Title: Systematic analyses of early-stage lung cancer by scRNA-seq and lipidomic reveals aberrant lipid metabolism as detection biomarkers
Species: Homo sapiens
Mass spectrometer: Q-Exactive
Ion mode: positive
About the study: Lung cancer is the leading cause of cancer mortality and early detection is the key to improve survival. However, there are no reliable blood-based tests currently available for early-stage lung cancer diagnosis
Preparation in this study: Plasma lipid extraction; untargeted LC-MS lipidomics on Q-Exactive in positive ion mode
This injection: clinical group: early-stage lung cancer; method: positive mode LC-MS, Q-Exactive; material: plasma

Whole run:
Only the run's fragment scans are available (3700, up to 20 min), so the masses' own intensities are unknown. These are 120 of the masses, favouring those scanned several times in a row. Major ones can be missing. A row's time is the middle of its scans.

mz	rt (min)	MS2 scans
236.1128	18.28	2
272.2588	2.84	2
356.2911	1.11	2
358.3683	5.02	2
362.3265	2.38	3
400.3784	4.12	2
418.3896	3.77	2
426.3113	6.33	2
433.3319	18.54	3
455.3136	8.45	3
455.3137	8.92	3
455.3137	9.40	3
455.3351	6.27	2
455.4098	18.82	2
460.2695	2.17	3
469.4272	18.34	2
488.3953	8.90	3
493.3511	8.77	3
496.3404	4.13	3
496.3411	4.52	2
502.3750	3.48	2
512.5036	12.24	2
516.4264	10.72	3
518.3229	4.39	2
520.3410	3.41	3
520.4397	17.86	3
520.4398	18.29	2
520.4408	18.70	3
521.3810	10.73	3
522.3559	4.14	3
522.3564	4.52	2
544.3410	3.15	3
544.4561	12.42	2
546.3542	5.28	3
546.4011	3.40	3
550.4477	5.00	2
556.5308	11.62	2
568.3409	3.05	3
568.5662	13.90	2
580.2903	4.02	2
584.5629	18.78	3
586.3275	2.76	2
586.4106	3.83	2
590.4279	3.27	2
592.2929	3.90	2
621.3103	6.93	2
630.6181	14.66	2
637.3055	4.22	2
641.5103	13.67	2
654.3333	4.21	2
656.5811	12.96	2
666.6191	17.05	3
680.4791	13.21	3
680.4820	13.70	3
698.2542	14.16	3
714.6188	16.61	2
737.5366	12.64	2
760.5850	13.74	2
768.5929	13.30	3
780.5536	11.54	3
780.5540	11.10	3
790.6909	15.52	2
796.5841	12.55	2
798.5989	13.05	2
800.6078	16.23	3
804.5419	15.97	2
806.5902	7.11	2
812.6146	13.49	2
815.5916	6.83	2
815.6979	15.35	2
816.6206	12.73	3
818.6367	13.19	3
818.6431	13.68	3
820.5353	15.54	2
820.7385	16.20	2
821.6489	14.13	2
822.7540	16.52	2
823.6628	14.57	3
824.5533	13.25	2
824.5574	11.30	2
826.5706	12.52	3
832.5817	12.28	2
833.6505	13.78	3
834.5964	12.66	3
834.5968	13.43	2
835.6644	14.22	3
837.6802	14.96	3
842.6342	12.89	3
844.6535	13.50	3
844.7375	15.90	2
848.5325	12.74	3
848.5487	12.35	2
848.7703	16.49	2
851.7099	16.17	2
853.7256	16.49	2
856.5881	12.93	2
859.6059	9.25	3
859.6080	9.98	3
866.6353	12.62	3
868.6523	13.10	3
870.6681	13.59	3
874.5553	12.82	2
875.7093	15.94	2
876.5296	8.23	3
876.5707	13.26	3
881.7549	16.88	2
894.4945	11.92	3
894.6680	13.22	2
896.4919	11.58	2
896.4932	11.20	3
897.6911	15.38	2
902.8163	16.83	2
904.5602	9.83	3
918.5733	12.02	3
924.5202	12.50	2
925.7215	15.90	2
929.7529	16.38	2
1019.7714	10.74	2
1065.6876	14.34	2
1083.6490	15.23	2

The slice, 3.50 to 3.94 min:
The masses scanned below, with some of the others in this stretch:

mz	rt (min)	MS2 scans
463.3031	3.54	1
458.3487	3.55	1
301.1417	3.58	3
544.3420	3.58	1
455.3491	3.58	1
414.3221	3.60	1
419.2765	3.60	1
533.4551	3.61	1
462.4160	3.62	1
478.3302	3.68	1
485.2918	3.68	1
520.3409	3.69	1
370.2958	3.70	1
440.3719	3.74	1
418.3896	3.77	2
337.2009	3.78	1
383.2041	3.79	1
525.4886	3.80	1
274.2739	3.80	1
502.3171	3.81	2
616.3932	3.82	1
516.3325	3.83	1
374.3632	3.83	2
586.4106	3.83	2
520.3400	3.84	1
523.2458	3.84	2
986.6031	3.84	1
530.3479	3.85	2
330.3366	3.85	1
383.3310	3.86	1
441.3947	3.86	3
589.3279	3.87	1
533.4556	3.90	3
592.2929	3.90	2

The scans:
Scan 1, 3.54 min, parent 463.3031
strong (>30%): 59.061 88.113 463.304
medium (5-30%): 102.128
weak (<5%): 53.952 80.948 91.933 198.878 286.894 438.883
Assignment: Ion formula C25H44NaO6+; adduct and structure open. This ion alone may not settle the call.

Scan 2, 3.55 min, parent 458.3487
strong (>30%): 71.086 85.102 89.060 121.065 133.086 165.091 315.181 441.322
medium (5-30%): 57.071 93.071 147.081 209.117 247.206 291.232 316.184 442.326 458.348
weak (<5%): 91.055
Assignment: Fragments: 441.322 C25H45O6+, 315.181 C16H27O6+, 121.065 C8H9O+. Tentatively CCCCCCC(C)(C)c1ccc(OCCOCCOCCOCCOCCO)cc1 or a related isomer (C25H44O6, [M+NH4]+).
Structure candidates for C25H44O6 [M+NH4]+, most likely first:
- CCCCCCC(C)(C)c1ccc(OCCOCCOCCOCCOCCO)cc1: 40%
- CCCCCCCCCc1ccc(OCCOCCOCCOCCOCCO)cc1: 12%
- CCC(C)CCC(CC)c1ccc(OCCOCCOCCOCCOCCO)cc1: 3%
- other: 45%

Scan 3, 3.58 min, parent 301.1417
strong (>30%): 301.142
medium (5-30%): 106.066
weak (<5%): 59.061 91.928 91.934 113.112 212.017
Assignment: Ion formula C18H21O4+; adduct and structure open. May be an in-source fragment.

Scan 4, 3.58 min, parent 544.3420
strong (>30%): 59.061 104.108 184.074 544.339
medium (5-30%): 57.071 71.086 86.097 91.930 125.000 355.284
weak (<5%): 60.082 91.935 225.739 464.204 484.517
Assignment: Ion formula probably C26H52NNaO7P+. This scan alone may not settle the call.

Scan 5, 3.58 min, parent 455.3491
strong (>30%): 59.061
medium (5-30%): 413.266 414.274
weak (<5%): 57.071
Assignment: Ion formula probably C25H47N2O5+. This ion alone may not settle the call.

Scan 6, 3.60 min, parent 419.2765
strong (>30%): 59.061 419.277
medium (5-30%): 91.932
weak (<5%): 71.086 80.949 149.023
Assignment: Ion formula C23H40NaO5+; adduct and structure open. This ion alone may not settle the call. Much of the strong signal is not assigned to this ion.

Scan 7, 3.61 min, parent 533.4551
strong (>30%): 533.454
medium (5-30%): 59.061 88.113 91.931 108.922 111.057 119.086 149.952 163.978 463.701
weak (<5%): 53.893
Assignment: Ion formula C32H62NaO4+; adduct and structure open. This ion alone may not settle the call.

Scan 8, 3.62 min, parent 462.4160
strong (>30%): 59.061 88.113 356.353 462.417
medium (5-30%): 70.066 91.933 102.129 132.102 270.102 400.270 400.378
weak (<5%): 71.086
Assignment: Fragments: 400.378 C24H50NO3+, 356.353 C22H46NO2+, 88.113 C5H14N+, 70.066 C4H8N+. Ion formula probably C26H56NO5+.
Structure candidates for C26H55NO5 [M+H]+, most likely first:
- CCCCCCCCCCCCCCCCN(CCOCCO)CCOCCOCCO (in silico): 22%
- other: 78%

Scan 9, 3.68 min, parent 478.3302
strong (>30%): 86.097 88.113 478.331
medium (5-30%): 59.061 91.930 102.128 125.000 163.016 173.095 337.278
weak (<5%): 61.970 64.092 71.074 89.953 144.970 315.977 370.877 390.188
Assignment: Fragments: 163.016 C5H8O4P+, 125.000 C2H6O4P+, 102.128 C6H16N+, 88.113 C5H14N+, 86.097 C5H12N+. Tentatively the lipid LPC 16:0 (C24H50NO7P, [M+H-H2O]+).

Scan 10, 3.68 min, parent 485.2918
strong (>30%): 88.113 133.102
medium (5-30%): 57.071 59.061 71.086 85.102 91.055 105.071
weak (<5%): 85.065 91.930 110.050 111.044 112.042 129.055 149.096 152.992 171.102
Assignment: Ion formula probably C29H41O6+. This ion alone may not settle the call.

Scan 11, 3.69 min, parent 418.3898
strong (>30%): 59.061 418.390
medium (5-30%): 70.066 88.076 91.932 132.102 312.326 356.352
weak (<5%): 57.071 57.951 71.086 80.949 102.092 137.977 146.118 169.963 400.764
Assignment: Ion formula C24H52NO4+; adduct and structure open.

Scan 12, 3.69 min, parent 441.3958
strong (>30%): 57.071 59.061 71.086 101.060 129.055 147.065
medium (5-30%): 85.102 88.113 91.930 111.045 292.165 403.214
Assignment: Fragments: 147.065 C6H11O4+, 129.055 C6H9O3+, 101.060 C5H9O2+, 85.102 C6H13+, 71.086 C5H11+, 57.071 C4H9+. Likely formula C27H52O4 ([M+H]+, ion C27H53O4+). Likely class: Fatty Acyls.
Structure candidates for C27H52O4 [M+H]+, most likely first:
- CCCCCCCCCCCCCOC(=O)CCCCC(=O)OCCCCCCCC (in silico): 14%
- other: 86%

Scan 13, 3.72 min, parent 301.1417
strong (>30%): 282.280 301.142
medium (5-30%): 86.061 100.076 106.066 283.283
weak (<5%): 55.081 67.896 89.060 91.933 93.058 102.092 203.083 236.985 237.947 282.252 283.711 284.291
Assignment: Small ions: 106.066 C7H8N+, 86.061 C4H8NO+.

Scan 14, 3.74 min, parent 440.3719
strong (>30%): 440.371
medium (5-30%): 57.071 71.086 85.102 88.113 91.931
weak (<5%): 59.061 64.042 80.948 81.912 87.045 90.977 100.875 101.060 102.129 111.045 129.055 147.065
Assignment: Tentatively CCCCCCCCCCCCCCCCN(CCOCCO)CCOCCO or a related isomer (C24H51NO4, [M+Na]+). This ion alone may not settle the call.

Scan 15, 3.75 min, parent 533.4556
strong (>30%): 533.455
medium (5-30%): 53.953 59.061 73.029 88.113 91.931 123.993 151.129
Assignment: Ion formula probably C32H62NaO4+. This ion alone may not settle the call.

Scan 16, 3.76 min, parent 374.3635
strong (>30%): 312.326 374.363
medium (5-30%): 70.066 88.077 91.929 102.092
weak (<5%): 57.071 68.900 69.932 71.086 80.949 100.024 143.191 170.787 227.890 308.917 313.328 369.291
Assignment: Fragments: 312.326 C20H42NO+, 102.092 C5H12NO+, 88.077 C4H10NO+. Tentatively 2-[hexadecyl-[2-(2-hydroxyethoxy)ethyl]amino]ethanol, CCCCCCCCCCCCCCCCN(CCO)CCOCCO or a related isomer (C22H47NO3, [M+H]+).

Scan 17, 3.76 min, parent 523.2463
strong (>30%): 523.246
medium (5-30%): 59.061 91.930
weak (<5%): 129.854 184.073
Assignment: Ion formula probably C29H40KO6+. This ion alone may not settle the call.

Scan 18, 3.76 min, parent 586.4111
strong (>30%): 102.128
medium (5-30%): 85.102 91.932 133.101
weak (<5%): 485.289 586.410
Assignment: Candidate ion formulas, none certain: C35H56NO6+ 0.48. Small ions: 133.101 C10H13+, 102.128 C6H16N+, 85.102 C6H13+.

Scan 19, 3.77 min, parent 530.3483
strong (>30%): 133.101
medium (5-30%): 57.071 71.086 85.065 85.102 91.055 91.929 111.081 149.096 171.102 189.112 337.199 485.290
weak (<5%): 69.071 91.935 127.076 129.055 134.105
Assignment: Likely formula C31H44O6 ([M+NH4]+, ion C31H48NO6+).

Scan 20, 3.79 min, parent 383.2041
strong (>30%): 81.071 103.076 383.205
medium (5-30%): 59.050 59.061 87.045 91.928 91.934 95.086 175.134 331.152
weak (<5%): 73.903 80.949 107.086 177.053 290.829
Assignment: Ion formula probably C18H32NaO7+. This ion alone may not settle the call.

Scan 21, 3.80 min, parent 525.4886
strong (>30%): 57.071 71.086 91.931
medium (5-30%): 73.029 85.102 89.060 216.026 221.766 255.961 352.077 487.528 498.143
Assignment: Assigned product ions: 85.102 C6H13+, 73.029 C3H5O2+, 71.086 C5H11+, 57.071 C4H9+. Ion formula probably C33H65O4+.

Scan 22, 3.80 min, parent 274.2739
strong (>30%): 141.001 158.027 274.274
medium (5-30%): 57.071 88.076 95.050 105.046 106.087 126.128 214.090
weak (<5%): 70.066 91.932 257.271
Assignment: Ion formula C16H36NO2+; adduct and structure open.

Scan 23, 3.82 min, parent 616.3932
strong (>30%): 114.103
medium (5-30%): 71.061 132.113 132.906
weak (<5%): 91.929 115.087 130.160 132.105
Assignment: Small ions: 132.113 C5H14N3O+, 71.061 C3H7N2+.

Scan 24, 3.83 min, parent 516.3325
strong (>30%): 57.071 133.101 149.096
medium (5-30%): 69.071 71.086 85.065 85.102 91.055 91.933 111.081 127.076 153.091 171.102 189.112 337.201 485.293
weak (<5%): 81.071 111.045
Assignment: Ion formula probably C30H46NO6+.
Structure candidates for C30H42O6 [M+NH4]+, most likely first:
- CCCCc1ccc(C2OC(CCC)C3OC(c4ccc(CCC)cc4)OC(C(O)CO)C3O2)cc1 (in silico): 7%
- CCCCc1ccc(C2OC(C(O)CO)C3OC(c4ccc(CCC)cc4)OC(CCC)C3O2)cc1 (in silico): 4%
- other: 89%

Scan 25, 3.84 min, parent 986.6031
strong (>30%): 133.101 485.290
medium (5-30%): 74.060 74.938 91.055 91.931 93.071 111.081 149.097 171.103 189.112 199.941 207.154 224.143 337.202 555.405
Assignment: [2M+NH4]+ of C29H40O6, probably CCCc1ccc(C2OC(C(O)CO)C3OC(c4ccc(CCC)cc4)OC(CCC)C3O2)cc1. This ion alone may not settle the call.

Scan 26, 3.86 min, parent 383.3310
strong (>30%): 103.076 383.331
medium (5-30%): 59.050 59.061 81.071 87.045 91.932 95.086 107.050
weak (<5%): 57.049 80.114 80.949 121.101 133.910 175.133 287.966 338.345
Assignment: Small ions: 95.086 C7H11+, 87.045 C4H7O2+, 81.071 C6H9+, 59.061 C2H7N2+, 59.050 C3H7O+.

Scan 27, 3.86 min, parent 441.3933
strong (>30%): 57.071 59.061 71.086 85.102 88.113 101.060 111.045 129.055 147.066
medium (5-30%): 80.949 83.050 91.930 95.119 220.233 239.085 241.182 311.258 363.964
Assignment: Fragment formulas: 147.066 C6H11O4+, 129.055 C6H9O3+, 111.045 C6H7O2+, 101.060 C5H9O2+, 71.086 C5H11+, 57.071 C4H9+. Likely formula C27H52O4 ([M+H]+, ion C27H53O4+).
Structure candidates for C27H52O4 [M+H]+, most likely first:
- CCCCCCCCCCCCCOC(=O)CCCCC(=O)OCCCCCCCC (in silico): 14%
- other: 86%

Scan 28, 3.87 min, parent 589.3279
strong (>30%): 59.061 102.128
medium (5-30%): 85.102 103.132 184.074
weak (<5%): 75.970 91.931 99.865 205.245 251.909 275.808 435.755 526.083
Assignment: Small ions: 102.128 C6H16N+, 85.102 C6H13+, 59.061 C2H7N2+.

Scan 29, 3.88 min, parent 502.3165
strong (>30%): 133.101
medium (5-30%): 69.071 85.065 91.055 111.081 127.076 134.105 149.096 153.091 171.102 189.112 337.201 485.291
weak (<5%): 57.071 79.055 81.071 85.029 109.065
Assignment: Comes out with scan 25, and together they fit one molecule, C29H40O6, as [2M+NH4]+ there and [M+NH4]+ here. Fragment formulas: 149.096 C10H13O+, 133.101 C10H13+. Level 3: C29H40O6 | [M+NH4]+ | CCCc1ccc(C2OC(C(O)CO)C3OC(c4ccc(CCC)cc4)OC(CCC)C3O2)cc1 or isomer

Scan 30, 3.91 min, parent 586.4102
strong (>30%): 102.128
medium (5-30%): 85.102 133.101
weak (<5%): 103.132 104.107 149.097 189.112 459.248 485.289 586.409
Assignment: Candidate ion formulas, none certain: C35H56NO6+ 0.47. Small ions: 133.101 C10H13+, 102.128 C6H16N+, 85.102 C6H13+.

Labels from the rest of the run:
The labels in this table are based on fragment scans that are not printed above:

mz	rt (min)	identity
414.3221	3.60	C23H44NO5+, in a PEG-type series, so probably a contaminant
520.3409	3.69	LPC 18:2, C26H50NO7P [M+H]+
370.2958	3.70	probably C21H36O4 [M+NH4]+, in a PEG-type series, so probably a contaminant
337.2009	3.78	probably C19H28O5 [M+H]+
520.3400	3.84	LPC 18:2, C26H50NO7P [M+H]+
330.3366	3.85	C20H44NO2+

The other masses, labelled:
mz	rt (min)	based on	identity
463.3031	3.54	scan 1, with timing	probably [M+Na]+ of the molecule that gives 458.3487 (tentatively CCCCCCC(C)(C)c1ccc(OCCOCCOCCOCCOCCO)cc1 or an isomer), usually a lab contaminant
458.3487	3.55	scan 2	tentatively CCCCCCC(C)(C)c1ccc(OCCOCCOCCOCCOCCO)cc1 or an isomer, C25H44O6 [M+NH4]+, usually a lab contaminant
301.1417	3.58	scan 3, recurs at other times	probably C18H21O4+ (perhaps background, or a peak's tail)
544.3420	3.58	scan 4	tentatively C26H52NNaO7P+
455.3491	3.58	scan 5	tentatively C25H47N2O5+
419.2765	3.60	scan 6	probably C23H40NaO5+ (the spectrum may be mixed)
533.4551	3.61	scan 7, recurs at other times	probably C32H62NaO4+ (perhaps background, or a peak's tail)
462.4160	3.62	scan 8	tentatively C26H56NO5+
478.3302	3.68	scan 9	tentatively LPC 16:0, C24H50NO7P [M+H-H2O]+
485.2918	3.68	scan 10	tentatively C29H41O6+
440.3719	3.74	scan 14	tentatively CCCCCCCCCCCCCCCCN(CCOCCO)CCOCCO or an isomer, C24H51NO4 [M+Na]+, usually a lab contaminant
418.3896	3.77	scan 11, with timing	probably [M+H]+ of the molecule that gives 440.3719 (tentatively CCCCCCCCCCCCCCCCN(CCOCCO)CCOCCO or an isomer), usually a lab contaminant
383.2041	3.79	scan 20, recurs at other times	tentatively C18H32NaO7+ (perhaps background, or a peak's tail)
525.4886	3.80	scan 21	tentatively C33H65O4+
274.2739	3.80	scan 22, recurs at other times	probably C16H36NO2+ (perhaps background, or a peak's tail)
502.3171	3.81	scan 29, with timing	probably [M+NH4]+ of the molecule that gives 986.6031 (C29H40O6)
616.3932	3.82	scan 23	unknown
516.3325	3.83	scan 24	tentatively C30H46NO6+
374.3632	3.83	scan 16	tentatively 2-[hexadecyl-[2-(2-hydroxyethoxy)ethyl]amino]ethanol or an isomer, C22H47NO3 [M+H]+, usually a lab contaminant
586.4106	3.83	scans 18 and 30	unknown
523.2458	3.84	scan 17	tentatively C29H40KO6+
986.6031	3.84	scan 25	likely CCCc1ccc(C2OC(C(O)CO)C3OC(c4ccc(CCC)cc4)OC(CCC)C3O2)cc1, C29H40O6 [2M+NH4]+
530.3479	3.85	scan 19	probably C31H44O6 [M+NH4]+
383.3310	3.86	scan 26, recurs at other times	unknown (perhaps background, or a peak's tail)
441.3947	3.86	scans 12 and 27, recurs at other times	probably C27H52O4 [M+H]+ (perhaps background, or a peak's tail)
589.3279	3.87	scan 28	unknown
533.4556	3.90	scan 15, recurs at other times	tentatively C32H62NaO4+ (perhaps background, or a peak's tail)
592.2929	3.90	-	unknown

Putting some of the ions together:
- At 3.55 min, 2 masses probably come from one molecule, tentatively CCCCCCC(C)(C)c1ccc(OCCOCCOCCOCCOCCO)cc1 or an isomer (C25H44O6), usually a lab contaminant: 458.3487 [M+NH4]+ and 463.3031 [M+Na]+.
- At 3.74 min, 2 masses probably come from one molecule, tentatively CCCCCCCCCCCCCCCCN(CCOCCO)CCOCCO or an isomer (C24H51NO4), usually a lab contaminant: 440.3719 [M+Na]+ and 418.3896 [M+H]+.
- At 3.84 min, 2 masses probably come from one molecule, likely CCCc1ccc(C2OC(C(O)CO)C3OC(c4ccc(CCC)cc4)OC(CCC)C3O2)cc1 (C29H40O6): 986.6031 [2M+NH4]+ and 502.3171 [M+NH4]+.